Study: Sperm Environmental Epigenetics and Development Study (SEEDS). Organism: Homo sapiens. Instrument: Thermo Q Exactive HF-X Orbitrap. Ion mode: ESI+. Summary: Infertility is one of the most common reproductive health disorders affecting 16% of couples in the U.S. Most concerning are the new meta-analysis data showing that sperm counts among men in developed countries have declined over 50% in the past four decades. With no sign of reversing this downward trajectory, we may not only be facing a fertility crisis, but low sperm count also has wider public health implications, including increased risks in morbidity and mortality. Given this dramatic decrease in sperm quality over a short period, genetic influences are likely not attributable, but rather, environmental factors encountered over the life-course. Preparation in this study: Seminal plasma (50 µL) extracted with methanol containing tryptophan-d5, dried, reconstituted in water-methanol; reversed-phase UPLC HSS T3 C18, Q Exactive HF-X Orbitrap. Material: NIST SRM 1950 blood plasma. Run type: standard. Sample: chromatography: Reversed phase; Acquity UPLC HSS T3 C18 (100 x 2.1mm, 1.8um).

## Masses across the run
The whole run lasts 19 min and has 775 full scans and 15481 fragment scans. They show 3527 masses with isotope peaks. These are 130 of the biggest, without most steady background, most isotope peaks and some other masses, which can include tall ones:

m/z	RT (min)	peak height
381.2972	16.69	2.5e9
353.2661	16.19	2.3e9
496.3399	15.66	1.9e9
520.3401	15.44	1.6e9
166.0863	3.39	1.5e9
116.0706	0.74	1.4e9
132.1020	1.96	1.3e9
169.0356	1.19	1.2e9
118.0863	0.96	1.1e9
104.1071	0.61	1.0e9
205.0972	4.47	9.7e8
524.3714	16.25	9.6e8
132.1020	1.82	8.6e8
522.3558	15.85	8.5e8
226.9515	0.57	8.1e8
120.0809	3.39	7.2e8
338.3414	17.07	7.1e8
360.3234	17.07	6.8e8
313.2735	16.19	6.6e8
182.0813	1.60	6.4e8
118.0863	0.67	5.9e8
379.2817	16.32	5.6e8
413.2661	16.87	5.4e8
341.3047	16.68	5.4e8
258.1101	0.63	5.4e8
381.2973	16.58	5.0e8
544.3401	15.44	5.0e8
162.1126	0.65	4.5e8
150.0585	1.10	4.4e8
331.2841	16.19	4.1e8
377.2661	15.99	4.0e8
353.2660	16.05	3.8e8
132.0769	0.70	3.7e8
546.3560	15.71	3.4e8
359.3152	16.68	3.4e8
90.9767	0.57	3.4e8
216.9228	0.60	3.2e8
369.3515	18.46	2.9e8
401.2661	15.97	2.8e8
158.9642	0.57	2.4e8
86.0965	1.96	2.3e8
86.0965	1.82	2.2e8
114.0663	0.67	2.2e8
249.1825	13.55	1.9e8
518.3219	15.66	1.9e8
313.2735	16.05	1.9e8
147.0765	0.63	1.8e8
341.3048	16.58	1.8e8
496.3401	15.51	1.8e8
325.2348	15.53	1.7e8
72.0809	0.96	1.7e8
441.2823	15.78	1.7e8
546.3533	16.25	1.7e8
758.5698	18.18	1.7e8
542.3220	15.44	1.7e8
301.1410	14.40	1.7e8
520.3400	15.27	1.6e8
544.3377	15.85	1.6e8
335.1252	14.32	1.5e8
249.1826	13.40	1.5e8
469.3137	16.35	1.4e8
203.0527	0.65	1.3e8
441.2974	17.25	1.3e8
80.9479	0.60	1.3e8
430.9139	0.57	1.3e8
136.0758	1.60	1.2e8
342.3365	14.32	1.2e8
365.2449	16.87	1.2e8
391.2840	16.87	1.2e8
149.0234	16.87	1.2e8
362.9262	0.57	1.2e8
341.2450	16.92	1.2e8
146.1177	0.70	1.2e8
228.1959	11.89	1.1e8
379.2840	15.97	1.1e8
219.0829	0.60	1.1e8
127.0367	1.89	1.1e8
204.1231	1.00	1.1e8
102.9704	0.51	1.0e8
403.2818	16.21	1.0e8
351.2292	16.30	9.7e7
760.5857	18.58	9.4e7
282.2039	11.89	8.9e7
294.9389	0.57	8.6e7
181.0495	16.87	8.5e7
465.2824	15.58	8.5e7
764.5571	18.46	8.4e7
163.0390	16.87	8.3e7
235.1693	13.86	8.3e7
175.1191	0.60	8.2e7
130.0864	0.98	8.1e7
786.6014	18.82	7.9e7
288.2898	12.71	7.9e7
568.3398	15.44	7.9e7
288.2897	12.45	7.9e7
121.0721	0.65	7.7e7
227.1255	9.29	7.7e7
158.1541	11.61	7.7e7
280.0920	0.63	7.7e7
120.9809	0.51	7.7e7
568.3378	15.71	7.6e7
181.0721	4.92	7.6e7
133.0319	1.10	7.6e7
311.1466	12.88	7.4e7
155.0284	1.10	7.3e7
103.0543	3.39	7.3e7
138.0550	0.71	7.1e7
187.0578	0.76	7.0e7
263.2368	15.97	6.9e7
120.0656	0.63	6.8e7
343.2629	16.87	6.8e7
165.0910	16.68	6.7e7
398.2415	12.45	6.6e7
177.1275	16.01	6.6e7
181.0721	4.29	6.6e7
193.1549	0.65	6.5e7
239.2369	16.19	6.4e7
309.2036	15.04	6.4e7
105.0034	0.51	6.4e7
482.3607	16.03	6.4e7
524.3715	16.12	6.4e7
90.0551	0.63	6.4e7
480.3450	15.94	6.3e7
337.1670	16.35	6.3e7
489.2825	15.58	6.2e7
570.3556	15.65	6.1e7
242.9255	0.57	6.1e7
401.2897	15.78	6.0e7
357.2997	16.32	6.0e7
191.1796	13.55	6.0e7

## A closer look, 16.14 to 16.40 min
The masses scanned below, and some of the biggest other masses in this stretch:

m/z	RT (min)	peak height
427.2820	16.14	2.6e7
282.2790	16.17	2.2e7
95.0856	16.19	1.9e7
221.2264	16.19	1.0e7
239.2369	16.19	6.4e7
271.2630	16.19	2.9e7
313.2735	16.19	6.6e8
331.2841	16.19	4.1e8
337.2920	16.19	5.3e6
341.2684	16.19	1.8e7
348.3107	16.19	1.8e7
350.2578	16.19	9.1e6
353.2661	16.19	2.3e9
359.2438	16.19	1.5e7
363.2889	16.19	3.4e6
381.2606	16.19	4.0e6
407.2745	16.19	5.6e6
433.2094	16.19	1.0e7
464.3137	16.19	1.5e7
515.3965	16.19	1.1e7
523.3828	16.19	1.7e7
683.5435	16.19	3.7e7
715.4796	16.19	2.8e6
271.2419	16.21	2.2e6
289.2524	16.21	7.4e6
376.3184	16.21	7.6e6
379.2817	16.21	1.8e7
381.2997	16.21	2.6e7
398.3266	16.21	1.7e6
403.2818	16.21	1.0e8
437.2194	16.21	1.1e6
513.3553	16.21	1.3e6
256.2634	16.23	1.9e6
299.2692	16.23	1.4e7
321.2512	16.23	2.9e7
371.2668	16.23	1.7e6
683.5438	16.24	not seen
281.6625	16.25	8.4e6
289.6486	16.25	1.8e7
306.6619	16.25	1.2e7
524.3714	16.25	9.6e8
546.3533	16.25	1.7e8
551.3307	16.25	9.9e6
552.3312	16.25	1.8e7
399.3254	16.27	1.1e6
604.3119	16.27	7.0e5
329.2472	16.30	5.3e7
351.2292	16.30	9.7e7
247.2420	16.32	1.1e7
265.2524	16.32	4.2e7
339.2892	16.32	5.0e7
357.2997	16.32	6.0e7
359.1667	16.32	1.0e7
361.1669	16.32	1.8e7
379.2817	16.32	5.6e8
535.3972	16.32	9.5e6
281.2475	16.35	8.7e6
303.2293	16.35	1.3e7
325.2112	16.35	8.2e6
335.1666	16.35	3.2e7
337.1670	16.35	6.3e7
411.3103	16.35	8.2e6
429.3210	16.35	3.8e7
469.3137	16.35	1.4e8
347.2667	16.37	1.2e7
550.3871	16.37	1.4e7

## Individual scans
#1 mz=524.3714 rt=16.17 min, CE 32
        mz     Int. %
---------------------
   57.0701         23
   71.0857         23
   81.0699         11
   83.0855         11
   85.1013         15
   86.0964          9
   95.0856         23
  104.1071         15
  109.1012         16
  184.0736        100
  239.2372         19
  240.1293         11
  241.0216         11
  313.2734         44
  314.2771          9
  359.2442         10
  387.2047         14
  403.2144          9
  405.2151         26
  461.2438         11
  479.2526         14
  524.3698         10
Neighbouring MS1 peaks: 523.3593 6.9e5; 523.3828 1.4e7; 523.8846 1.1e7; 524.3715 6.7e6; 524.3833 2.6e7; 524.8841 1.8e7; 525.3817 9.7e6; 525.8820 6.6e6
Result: Best ion formula, uncertain: C26H55NO7P+. The spectrum may be mixed.
Assigned peaks: m/z 57.0701 C4H9+; m/z 71.0857 C5H11+; m/z 81.0699 C6H9+; m/z 83.0855 C6H11+; m/z 85.1013 C6H13+; m/z 86.0964 C5H12N+; m/z 95.0856 C7H11+; m/z 104.1071 C5H14NO+; m/z 109.1012 C8H13+; m/z 184.0736 C5H15NO4P+; m/z 239.2372 C16H31O+; m/z 313.2734 C19H37O3+; m/z 524.3698 precursor

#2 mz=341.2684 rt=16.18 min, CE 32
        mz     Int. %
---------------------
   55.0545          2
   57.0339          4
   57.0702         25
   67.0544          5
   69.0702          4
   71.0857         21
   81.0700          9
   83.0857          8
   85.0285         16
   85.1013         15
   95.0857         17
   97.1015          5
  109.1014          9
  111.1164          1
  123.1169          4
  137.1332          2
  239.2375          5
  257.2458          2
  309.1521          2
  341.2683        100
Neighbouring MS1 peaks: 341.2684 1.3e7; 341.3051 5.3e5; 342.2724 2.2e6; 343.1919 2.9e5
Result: Best ion formula, uncertain: C20H37O4+. The call may need more than this one scan.
Assigned peaks: m/z 55.0545 C4H7+; m/z 57.0339 C3H5O+; m/z 57.0702 C4H9+; m/z 67.0544 C5H7+; m/z 69.0702 C5H9+; m/z 71.0857 C5H11+; m/z 81.0700 C6H9+; m/z 83.0857 C6H11+; m/z 85.0285 C4H5O2+; m/z 85.1013 C6H13+; m/z 95.0857 C7H11+; m/z 97.1015 C7H13+; m/z 109.1014 C8H13+; m/z 111.1164 C8H15+; m/z 123.1169 C9H15+; m/z 137.1332 C10H17+; m/z 239.2375 C16H31O+; m/z 341.2683 precursor

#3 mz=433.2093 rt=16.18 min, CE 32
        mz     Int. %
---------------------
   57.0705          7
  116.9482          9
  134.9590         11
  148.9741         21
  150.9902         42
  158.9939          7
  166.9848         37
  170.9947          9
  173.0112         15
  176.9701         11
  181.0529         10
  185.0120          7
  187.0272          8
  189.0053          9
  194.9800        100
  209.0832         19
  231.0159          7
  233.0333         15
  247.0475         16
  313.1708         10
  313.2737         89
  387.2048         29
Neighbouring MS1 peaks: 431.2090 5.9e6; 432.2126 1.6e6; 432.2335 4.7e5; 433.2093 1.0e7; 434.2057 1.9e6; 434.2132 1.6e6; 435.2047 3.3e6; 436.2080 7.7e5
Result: Mass differences fit CH2O2 to 387.2048. Low-mass fragments fit 57.0705 C4H9+.

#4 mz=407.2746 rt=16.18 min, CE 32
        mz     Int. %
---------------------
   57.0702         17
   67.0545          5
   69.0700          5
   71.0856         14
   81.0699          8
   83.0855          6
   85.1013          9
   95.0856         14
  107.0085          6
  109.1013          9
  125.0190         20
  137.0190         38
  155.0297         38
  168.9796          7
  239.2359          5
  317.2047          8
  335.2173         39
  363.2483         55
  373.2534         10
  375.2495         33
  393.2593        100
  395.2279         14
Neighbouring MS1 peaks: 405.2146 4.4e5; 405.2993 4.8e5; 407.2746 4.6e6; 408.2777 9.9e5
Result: Mass differences fit CH4O to 375.2495. Candidate ion formulas, none certain: C19H39N2O7+, score 0.58. If right, neutral C19H38N2O7, [M+H]+. Assuming C19H39N2O7+: assigned ions: 393.2593 C18H37N2O7+, 375.2495 C18H35N2O6+, 363.2483 C17H35N2O6+, 335.2173 C15H31N2O6+, 155.0297 C2H7N2O6+, 137.0190 C2H5N2O5+, 109.1013 C8H13+, 95.0856 C7H11+, 85.1013 C6H13+, 83.0855 C6H11+, 81.0699 C6H9+, 71.0856 C5H11+, 69.0700 C5H9+, 67.0545 C5H7+, 57.0702 C4H9+.

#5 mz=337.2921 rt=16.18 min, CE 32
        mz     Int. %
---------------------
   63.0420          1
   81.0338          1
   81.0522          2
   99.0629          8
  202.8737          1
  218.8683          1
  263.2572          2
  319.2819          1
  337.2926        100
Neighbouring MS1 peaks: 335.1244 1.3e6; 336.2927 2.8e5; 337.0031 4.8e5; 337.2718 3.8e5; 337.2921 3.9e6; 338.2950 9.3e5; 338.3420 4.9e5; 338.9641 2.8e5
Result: Mass differences fit H2O to 319.2819. Low-mass fragments fit 81.0338 C5H5O+.

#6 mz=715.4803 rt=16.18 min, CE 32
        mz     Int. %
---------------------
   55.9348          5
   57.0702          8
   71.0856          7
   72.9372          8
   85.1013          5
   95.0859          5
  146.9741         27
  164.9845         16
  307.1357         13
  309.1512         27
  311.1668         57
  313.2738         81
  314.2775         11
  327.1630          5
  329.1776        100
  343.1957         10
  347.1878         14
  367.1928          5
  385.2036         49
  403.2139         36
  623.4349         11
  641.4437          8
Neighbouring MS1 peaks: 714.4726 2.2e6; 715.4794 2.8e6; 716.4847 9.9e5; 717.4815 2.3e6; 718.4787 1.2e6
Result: Low-mass fragments fit 95.0859 C7H11+, 71.0856 C5H11+, 57.0702 C4H9+.

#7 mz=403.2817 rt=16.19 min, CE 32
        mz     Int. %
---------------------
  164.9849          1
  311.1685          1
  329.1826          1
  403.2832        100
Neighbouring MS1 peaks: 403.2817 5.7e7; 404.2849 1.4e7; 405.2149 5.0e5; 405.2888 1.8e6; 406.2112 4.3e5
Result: Composition C23H40NaO4+; not identified further. Another ion of the same compound would help confirm this.

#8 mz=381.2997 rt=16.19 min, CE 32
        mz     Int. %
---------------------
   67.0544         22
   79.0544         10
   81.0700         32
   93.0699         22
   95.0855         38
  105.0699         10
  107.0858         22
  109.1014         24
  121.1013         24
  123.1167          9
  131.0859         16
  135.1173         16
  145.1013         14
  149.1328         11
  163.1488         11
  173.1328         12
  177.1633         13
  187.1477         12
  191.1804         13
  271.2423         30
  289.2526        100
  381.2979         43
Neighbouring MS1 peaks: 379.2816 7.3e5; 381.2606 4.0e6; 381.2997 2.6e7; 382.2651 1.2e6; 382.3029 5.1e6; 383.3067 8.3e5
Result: Comes out with scan 7, and together they fit one molecule, C23H40O4, as [M+Na]+ there and [M+H]+ here. The ion is then C23H41O4+.
Assigned peaks: m/z 67.0544 C5H7+; m/z 79.0544 C6H7+; m/z 81.0700 C6H9+; m/z 93.0699 C7H9+; m/z 95.0855 C7H11+; m/z 105.0699 C8H9+; m/z 107.0858 C8H11+; m/z 109.1014 C8H13+; m/z 121.1013 C9H13+; m/z 123.1167 C9H15+; m/z 131.0859 C10H11+; m/z 135.1173 C10H15+; m/z 145.1013 C11H13+; m/z 149.1328 C11H17+; m/z 163.1488 C12H19+; m/z 173.1328 C13H17+; m/z 177.1633 C13H21+; m/z 187.1477 C14H19+; m/z 191.1804 C14H23+; m/z 271.2423 C20H31+; m/z 289.2526 C20H33O+ (loss of C3H8O3); m/z 381.2979 precursor

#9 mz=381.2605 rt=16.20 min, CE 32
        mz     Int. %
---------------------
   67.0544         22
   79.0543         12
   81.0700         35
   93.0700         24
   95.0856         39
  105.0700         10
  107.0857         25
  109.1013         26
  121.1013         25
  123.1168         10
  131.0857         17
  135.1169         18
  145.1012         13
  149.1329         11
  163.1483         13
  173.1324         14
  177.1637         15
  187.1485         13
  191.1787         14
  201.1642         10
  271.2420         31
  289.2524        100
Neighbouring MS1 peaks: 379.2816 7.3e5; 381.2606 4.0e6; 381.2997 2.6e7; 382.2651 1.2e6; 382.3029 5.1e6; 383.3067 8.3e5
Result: Low-mass fragments fit 173.1324 C13H17+, 163.1483 C12H19+, 149.1329 C11H17+, 145.1012 C11H13+, 135.1169 C10H15+, 131.0857 C10H11+, 123.1168 C9H15+, 121.1013 C9H13+, 109.1013 C8H13+, 107.0857 C8H11+, 105.0700 C8H9+, 95.0856 C7H11+, 93.0700 C7H9+, 81.0700 C6H9+, 79.0543 C6H7+, 67.0544 C5H7+. The spectrum may be mixed.

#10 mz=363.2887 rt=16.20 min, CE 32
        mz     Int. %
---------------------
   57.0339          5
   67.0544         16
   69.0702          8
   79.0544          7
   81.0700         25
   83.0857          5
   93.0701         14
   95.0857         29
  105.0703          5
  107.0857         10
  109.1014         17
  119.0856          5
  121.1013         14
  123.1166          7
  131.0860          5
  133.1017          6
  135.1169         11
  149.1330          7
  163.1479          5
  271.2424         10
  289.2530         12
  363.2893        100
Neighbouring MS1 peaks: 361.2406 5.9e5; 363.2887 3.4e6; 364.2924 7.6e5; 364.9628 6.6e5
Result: Comes out with scan 8, and together they fit one molecule, C23H40O4, as [M+H]+ there and [M+H-H2O]+ here. The ion is then C23H39O3+.
Assigned peaks: m/z 57.0339 C3H5O+; m/z 67.0544 C5H7+; m/z 69.0702 C5H9+; m/z 79.0544 C6H7+; m/z 81.0700 C6H9+; m/z 83.0857 C6H11+; m/z 93.0701 C7H9+; m/z 95.0857 C7H11+; m/z 105.0703 C8H9+; m/z 107.0857 C8H11+; m/z 109.1014 C8H13+; m/z 119.0856 C9H11+; m/z 121.1013 C9H13+; m/z 123.1166 C9H15+; m/z 131.0860 C10H11+; m/z 133.1017 C10H13+; m/z 135.1169 C10H15+; m/z 149.1330 C11H17+; m/z 163.1479 C12H19+; m/z 271.2424 C20H31+ (loss of C3H8O3); m/z 289.2530 C20H33O+ (loss of C3H6O2); m/z 363.2893 precursor

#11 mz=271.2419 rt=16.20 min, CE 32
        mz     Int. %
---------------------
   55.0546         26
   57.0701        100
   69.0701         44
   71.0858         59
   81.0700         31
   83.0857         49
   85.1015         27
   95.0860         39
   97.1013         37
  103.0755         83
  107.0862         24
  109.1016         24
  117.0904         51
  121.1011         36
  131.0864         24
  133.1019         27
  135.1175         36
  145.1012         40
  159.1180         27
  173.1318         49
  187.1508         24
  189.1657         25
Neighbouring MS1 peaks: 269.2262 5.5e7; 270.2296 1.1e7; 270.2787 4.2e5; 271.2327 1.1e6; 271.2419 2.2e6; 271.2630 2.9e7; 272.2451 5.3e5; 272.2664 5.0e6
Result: Best ion formula, uncertain: C20H31+. The spectrum may be mixed.
Assigned peaks: m/z 55.0546 C4H7+; m/z 57.0701 C4H9+; m/z 69.0701 C5H9+; m/z 71.0858 C5H11+; m/z 81.0700 C6H9+; m/z 83.0857 C6H11+; m/z 85.1015 C6H13+; m/z 95.0860 C7H11+; m/z 97.1013 C7H13+; m/z 107.0862 C8H11+; m/z 109.1016 C8H13+; m/z 121.1011 C9H13+; m/z 131.0864 C10H11+; m/z 133.1019 C10H13+; m/z 135.1175 C10H15+; m/z 145.1012 C11H13+; m/z 173.1318 C13H17+ (loss of C7H14)

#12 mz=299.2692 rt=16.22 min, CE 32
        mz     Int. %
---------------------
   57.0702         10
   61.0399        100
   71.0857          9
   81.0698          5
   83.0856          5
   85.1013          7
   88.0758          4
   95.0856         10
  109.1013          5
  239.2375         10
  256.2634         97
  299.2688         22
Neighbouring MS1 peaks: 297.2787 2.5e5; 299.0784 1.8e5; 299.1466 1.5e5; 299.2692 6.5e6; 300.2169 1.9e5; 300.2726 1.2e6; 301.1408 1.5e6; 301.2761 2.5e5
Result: Likely formula C17H34N2O2 ([M+H]+, ion C17H35N2O2+).
Ranked candidates for C17H34N2O2 [M+H]+: N-carbamoylhexadecanamide, CCCCCCCCCCCCCCCC(=O)NC(N)=O (0.27); not listed (0.73)
Assigned peaks: m/z 57.0702 C4H9+; m/z 71.0857 C5H11+; m/z 81.0698 C6H9+; m/z 83.0856 C6H11+; m/z 85.1013 C6H13+; m/z 88.0758 C4H10NO+; m/z 95.0856 C7H11+; m/z 109.1013 C8H13+; m/z 239.2375 C16H31O+ (loss of CH4N2O); m/z 256.2634 C16H34NO+ (loss of HNCO); m/z 299.2688 precursor

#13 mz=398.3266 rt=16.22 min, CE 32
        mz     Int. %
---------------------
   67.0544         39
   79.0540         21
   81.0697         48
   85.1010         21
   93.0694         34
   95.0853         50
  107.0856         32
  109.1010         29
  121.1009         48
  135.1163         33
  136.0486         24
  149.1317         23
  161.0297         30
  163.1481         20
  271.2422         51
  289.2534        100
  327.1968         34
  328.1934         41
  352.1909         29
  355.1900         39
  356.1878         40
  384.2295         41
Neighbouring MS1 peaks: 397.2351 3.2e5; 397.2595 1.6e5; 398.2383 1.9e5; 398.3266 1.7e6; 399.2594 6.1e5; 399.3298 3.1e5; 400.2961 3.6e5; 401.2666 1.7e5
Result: Comes out with scan 8, and the two masses fit one molecule, C23H40O4, as [M+H]+ there and [M+NH4]+ here. The ion is then C23H44NO4+.
Assigned peaks: m/z 67.0544 C5H7+; m/z 79.0540 C6H7+; m/z 81.0697 C6H9+; m/z 85.1010 C6H13+; m/z 93.0694 C7H9+; m/z 95.0853 C7H11+; m/z 107.0856 C8H11+; m/z 109.1010 C8H13+; m/z 121.1009 C9H13+; m/z 135.1163 C10H15+; m/z 149.1317 C11H17+; m/z 163.1481 C12H19+; m/z 271.2422 C20H31+; m/z 289.2534 C20H33O+

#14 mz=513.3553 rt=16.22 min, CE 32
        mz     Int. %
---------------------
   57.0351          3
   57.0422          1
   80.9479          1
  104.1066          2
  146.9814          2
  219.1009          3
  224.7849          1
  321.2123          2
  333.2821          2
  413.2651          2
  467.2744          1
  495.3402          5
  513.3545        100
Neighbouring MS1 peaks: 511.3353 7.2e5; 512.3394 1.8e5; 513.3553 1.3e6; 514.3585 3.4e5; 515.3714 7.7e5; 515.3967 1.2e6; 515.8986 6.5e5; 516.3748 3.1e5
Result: Composition C30H50NaO5+; not identified further. Another ion of the same compound would help confirm this.

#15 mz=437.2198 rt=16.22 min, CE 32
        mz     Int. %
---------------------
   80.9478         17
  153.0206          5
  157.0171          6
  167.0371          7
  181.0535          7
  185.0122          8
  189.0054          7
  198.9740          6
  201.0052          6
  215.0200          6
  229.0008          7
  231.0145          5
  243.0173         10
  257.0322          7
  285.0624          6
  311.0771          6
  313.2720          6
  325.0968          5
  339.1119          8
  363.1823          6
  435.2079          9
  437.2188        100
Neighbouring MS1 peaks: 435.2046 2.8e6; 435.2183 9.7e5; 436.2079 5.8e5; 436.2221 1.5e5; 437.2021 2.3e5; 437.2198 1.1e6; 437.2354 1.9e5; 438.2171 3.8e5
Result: No confident match or formula.

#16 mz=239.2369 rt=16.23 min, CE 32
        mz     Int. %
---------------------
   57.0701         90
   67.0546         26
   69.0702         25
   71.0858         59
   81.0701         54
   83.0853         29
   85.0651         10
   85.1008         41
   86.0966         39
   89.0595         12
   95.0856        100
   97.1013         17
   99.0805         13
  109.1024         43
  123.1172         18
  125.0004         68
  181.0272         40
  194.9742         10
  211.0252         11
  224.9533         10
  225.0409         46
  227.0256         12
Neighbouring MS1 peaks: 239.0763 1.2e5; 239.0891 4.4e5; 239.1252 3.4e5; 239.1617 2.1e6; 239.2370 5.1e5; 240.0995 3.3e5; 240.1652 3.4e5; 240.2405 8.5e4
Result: Low-mass fragments fit 123.1172 C9H15+, 99.0805 C6H11O+, 97.1013 C7H13+, 95.0856 C7H11+, 85.1008 C6H13+, 85.0651 C5H9O+, 83.0853 C6H11+, 81.0701 C6H9+, 71.0858 C5H11+, 69.0702 C5H9+, 67.0546 C5H7+, 57.0701 C4H9+. The spectrum may be mixed.

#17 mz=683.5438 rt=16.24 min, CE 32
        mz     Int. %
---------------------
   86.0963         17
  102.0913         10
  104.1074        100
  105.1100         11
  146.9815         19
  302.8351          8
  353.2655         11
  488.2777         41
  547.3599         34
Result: Low-mass fragments fit 104.1074 C5H14NO+, 102.0913 C5H12NO+, 86.0963 C5H12N+. Often a marker: 104.1074 (choline), 86.0963 (leucine or isoleucine immonium); isomers are possible.

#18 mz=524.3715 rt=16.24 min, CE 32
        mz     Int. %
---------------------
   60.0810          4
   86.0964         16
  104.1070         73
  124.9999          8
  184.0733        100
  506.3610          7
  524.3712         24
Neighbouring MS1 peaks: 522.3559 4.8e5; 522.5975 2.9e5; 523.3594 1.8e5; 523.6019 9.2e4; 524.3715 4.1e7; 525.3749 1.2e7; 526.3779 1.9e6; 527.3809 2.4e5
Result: Level 3: LPC 18:0 | C26H54NO7P | [M+H]+. Branching and the place of the chain on the backbone are not determined.
Assigned peaks: m/z 60.0810 C3H10N+; m/z 86.0964 C5H12N+; m/z 104.1070 C5H14NO+; m/z 124.9999 C2H6O4P+; m/z 184.0733 C5H15NO4P+; m/z 506.3610 C26H53NO6P+ (loss of H2O); m/z 524.3712 precursor

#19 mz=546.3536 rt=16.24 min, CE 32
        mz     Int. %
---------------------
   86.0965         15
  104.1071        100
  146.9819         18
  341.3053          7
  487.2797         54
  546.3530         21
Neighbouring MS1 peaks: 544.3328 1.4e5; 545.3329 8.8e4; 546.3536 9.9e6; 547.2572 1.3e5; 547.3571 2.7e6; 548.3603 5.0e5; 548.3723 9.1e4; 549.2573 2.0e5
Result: Elutes with scan 18, and together they fit one molecule, C26H54NO7P, as [M+H]+ there and [M+Na]+ here. Lipid LPC 18:0 (C26H54NO7P, [M+Na]+), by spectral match.
Assigned peaks: m/z 86.0965 C5H12N+; m/z 104.1071 C5H14NO+; m/z 146.9819 C2H5NaO4P+; m/z 341.3053 C21H41O3+; m/z 487.2797 C23H45NaO7P+ (loss of C3H9N); m/z 546.3530 precursor

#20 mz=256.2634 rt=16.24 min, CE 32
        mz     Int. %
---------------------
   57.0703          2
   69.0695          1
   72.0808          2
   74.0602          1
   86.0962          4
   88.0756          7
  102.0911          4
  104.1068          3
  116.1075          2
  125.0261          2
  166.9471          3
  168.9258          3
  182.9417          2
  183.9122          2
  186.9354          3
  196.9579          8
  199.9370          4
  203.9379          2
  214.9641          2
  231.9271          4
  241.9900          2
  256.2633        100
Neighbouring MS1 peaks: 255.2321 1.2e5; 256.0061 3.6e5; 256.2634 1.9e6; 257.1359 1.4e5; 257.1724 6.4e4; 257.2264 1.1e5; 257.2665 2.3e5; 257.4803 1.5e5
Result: Appears at about the same time as scan 12, which has this ion among its fragments, so it may be a piece broken off in the ion source. From this scan alone: Best ion formula, uncertain: C16H34NO+.

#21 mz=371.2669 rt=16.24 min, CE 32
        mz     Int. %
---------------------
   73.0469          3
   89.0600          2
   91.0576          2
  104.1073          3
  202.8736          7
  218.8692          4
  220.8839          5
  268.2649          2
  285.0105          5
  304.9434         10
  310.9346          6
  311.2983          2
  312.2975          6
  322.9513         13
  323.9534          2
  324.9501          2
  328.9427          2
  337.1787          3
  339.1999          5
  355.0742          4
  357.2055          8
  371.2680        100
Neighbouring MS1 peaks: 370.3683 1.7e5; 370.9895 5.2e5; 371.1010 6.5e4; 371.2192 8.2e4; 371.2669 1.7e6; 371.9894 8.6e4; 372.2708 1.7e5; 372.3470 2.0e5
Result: Low-mass fragments fit 104.1073 C5H14NO+, 89.0600 C4H9O2+. Often a marker: 104.1073 (choline); isomers are possible.

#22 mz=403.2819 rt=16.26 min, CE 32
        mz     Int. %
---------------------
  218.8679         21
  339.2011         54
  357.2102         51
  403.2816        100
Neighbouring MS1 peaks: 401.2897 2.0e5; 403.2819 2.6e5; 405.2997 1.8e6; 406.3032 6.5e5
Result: Elutes with scan 8, and the two masses fit one molecule, C23H40O4, as [M+H]+ there and [M+Na]+ here. So this ion is probably C23H40NaO4+.

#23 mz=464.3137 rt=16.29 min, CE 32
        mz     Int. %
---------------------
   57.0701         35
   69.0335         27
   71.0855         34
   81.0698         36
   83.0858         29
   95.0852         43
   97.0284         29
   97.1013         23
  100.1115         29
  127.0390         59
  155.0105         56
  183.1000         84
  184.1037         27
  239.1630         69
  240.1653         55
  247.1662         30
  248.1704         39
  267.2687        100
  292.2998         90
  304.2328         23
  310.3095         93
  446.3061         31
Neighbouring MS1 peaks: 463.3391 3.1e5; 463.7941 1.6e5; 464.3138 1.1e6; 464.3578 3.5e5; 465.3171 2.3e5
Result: Composition C23H47NO6P+; not identified further. This scan alone may not settle the call.
Assigned peaks: m/z 57.0701 C4H9+; m/z 69.0335 C4H5O+; m/z 71.0855 C5H11+; m/z 81.0698 C6H9+; m/z 83.0858 C6H11+; m/z 95.0852 C7H11+; m/z 97.0284 C5H5O2+; m/z 97.1013 C7H13+; m/z 100.1115 C6H14N+; m/z 127.0390 C6H7O3+; m/z 155.0105 C3H8O5P+; m/z 267.2687 C18H35O+; m/z 292.2998 C20H38N+

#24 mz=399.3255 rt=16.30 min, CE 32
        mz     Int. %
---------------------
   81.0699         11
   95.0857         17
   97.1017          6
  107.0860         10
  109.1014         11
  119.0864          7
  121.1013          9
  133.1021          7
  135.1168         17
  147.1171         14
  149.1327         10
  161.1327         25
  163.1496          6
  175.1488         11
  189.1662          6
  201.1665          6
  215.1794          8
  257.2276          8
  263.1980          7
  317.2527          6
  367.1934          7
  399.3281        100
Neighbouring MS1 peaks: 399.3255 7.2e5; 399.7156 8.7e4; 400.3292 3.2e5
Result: Likely formula C27H46O4 ([M+H-2H2O]+, ion C27H43O2+).
Ranked candidates: 3beta,7beta-Dihydroxy-5beta-cholestan-26-oic acid, CC(CCCC(C)C1CCC2C3C(O)CC4CC(O)CCC4(C)C3CCC12C)C(=O)O as [M+H-2H2O]+ (0.21); 3-hydroxy-5-cholestenoic acid, CC(CCCC(C)C1CCC2C3CC=C4CC(O)CCC4(C)C3CCC12C)C(=O)O as [M+H-H2O]+ (0.20); not listed (0.59)
Assigned peaks: m/z 81.0699 C6H9+; m/z 95.0857 C7H11+; m/z 97.1017 C7H13+; m/z 107.0860 C8H11+; m/z 109.1014 C8H13+; m/z 119.0864 C9H11+; m/z 121.1013 C9H13+; m/z 133.1021 C10H13+; m/z 135.1168 C10H15+; m/z 147.1171 C11H15+; m/z 149.1327 C11H17+; m/z 161.1327 C12H17+; m/z 175.1488 C13H19+; m/z 215.1794 C16H23+; m/z 257.2276 C19H29+; m/z 399.3281 precursor

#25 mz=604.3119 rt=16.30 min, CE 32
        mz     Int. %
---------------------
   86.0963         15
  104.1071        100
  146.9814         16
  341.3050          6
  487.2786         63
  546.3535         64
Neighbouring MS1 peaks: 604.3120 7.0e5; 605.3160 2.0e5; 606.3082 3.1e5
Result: Low-mass fragments fit 104.1071 C5H14NO+, 86.0963 C5H12N+. Often a marker: 104.1071 (choline); isomers are possible.

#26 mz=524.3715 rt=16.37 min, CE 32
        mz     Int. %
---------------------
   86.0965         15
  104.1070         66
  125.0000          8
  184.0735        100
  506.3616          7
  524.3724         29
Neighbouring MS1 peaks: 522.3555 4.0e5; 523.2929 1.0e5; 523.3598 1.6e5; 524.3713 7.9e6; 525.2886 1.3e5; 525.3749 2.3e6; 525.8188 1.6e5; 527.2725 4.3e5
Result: LPC 18:0, C26H54NO7P, [M+H]+; lysophosphatidylcholine by its class-specific fragments. The spectrum gives chain length, not branching or attachment site.
Assigned peaks: m/z 86.0965 C5H12N+; m/z 104.1070 C5H14NO+; m/z 125.0000 C2H6O4P+; m/z 184.0735 C5H15NO4P+; m/z 506.3616 C26H53NO6P+ (loss of H2O); m/z 524.3724 precursor

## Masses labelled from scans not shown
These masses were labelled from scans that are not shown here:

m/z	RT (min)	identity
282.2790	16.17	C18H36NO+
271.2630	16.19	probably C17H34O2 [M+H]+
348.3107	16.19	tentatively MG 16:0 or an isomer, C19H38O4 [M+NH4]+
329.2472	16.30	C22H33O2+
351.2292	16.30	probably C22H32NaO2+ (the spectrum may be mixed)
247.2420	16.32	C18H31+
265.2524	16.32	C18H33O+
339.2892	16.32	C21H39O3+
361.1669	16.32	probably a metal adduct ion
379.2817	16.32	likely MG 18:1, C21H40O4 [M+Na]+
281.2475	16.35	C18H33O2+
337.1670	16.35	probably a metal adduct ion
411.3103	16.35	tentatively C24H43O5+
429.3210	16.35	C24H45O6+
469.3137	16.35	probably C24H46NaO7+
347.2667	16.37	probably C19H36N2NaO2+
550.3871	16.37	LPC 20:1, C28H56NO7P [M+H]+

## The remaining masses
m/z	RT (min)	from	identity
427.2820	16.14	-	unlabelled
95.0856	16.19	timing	probably an in-source fragment of the molecule that gives 381.2997 (C23H40O4)
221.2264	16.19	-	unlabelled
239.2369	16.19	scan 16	unlabelled
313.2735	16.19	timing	probably [M+H-H2O]+ of the molecule that gives 348.3107 (tentatively MG 16:0 or an isomer)
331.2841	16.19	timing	probably [M+H]+ of the molecule that gives 348.3107 (tentatively MG 16:0 or an isomer)
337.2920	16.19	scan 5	unlabelled
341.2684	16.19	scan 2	tentatively C20H37O4+
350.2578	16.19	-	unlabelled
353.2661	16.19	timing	probably [M+Na]+ of the molecule that gives 348.3107 (tentatively MG 16:0 or an isomer)
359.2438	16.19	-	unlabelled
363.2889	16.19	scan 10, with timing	probably [M+H-H2O]+ of the molecule that gives 381.2997 (C23H40O4)
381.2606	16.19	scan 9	unlabelled
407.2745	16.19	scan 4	unlabelled
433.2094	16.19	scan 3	unlabelled
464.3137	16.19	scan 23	probably C23H47NO6P+
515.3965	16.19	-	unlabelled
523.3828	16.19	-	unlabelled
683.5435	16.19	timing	probably [2M+Na]+ of the molecule that gives 348.3107 (tentatively MG 16:0 or an isomer)
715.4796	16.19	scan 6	unlabelled
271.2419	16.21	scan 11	tentatively C20H31+ (the spectrum may be mixed)
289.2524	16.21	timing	probably an in-source fragment of the molecule that gives 381.2997 (C23H40O4)
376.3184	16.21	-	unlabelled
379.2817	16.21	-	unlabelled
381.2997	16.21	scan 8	probably C23H40O4 [M+H]+
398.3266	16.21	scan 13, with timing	probably [M+NH4]+ of the molecule that gives 381.2997 (C23H40O4)
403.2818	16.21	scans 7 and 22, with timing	probably [M+Na]+ of the molecule that gives 381.2997 (C23H40O4)
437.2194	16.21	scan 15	unlabelled
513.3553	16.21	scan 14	probably C30H50NaO5+
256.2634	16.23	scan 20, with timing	C16H34NO+, probably an in-source fragment of the molecule that gives 299.2692 (C17H34N2O2)
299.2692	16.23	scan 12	probably C17H34N2O2 [M+H]+
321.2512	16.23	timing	probably [M+Na]+ of the molecule that gives 299.2692 (C17H34N2O2)
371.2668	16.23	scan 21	unlabelled
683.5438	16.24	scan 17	unlabelled
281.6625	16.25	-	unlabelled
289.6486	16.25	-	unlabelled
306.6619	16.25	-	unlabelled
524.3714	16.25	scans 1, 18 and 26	LPC 18:0, C26H54NO7P [M+H]+
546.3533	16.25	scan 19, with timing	probably [M+Na]+ of the molecule that gives 524.3714 (LPC 18:0)
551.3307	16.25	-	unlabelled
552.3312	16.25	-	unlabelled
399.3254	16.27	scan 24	probably C27H46O4 [M+H-2H2O]+
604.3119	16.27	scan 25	unlabelled
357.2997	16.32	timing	probably [M+H]+ of the molecule that gives 379.2817 (likely MG 18:1)
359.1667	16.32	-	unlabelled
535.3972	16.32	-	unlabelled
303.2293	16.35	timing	probably [M+Na]+ of the molecule that gives 281.2475 (C18H32O2)
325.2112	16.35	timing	probably [M+2Na-H]+ of the molecule that gives 281.2475 (C18H32O2)
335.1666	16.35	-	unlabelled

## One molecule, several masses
- At 16.19 min, 5 masses probably come from one molecule, tentatively MG 16:0 or an isomer (C19H38O4): 348.3107 [M+NH4]+, 331.2841 [M+H]+, 353.2661 [M+Na]+, 313.2735 [M+H-H2O]+ and 683.5435 [2M+Na]+.
- At 16.21 min, 6 masses probably come from one molecule, C23H40O4: 381.2997 [M+H]+, 403.2818 [M+Na]+, 398.3266 [M+NH4]+, 363.2889 [M+H-H2O]+, 95.0856 fragment and 289.2524 fragment.
- At 16.23 min, 3 masses probably come from one molecule, C17H34N2O2: 299.2692 [M+H]+, 321.2512 [M+Na]+ and 256.2634 fragment.
- At 16.25 min, 2 masses probably come from one molecule, LPC 18:0 (C26H54NO7P): 524.3714 [M+H]+ and 546.3533 [M+Na]+.
- At 16.32 min, 2 masses probably come from one molecule, likely MG 18:1 (C21H40O4): 379.2817 [M+Na]+ and 357.2997 [M+H]+.
- At 16.35 min, 3 masses probably come from one molecule, C18H32O2: 281.2475 [M+H]+, 303.2293 [M+Na]+ and 325.2112 [M+2Na-H]+.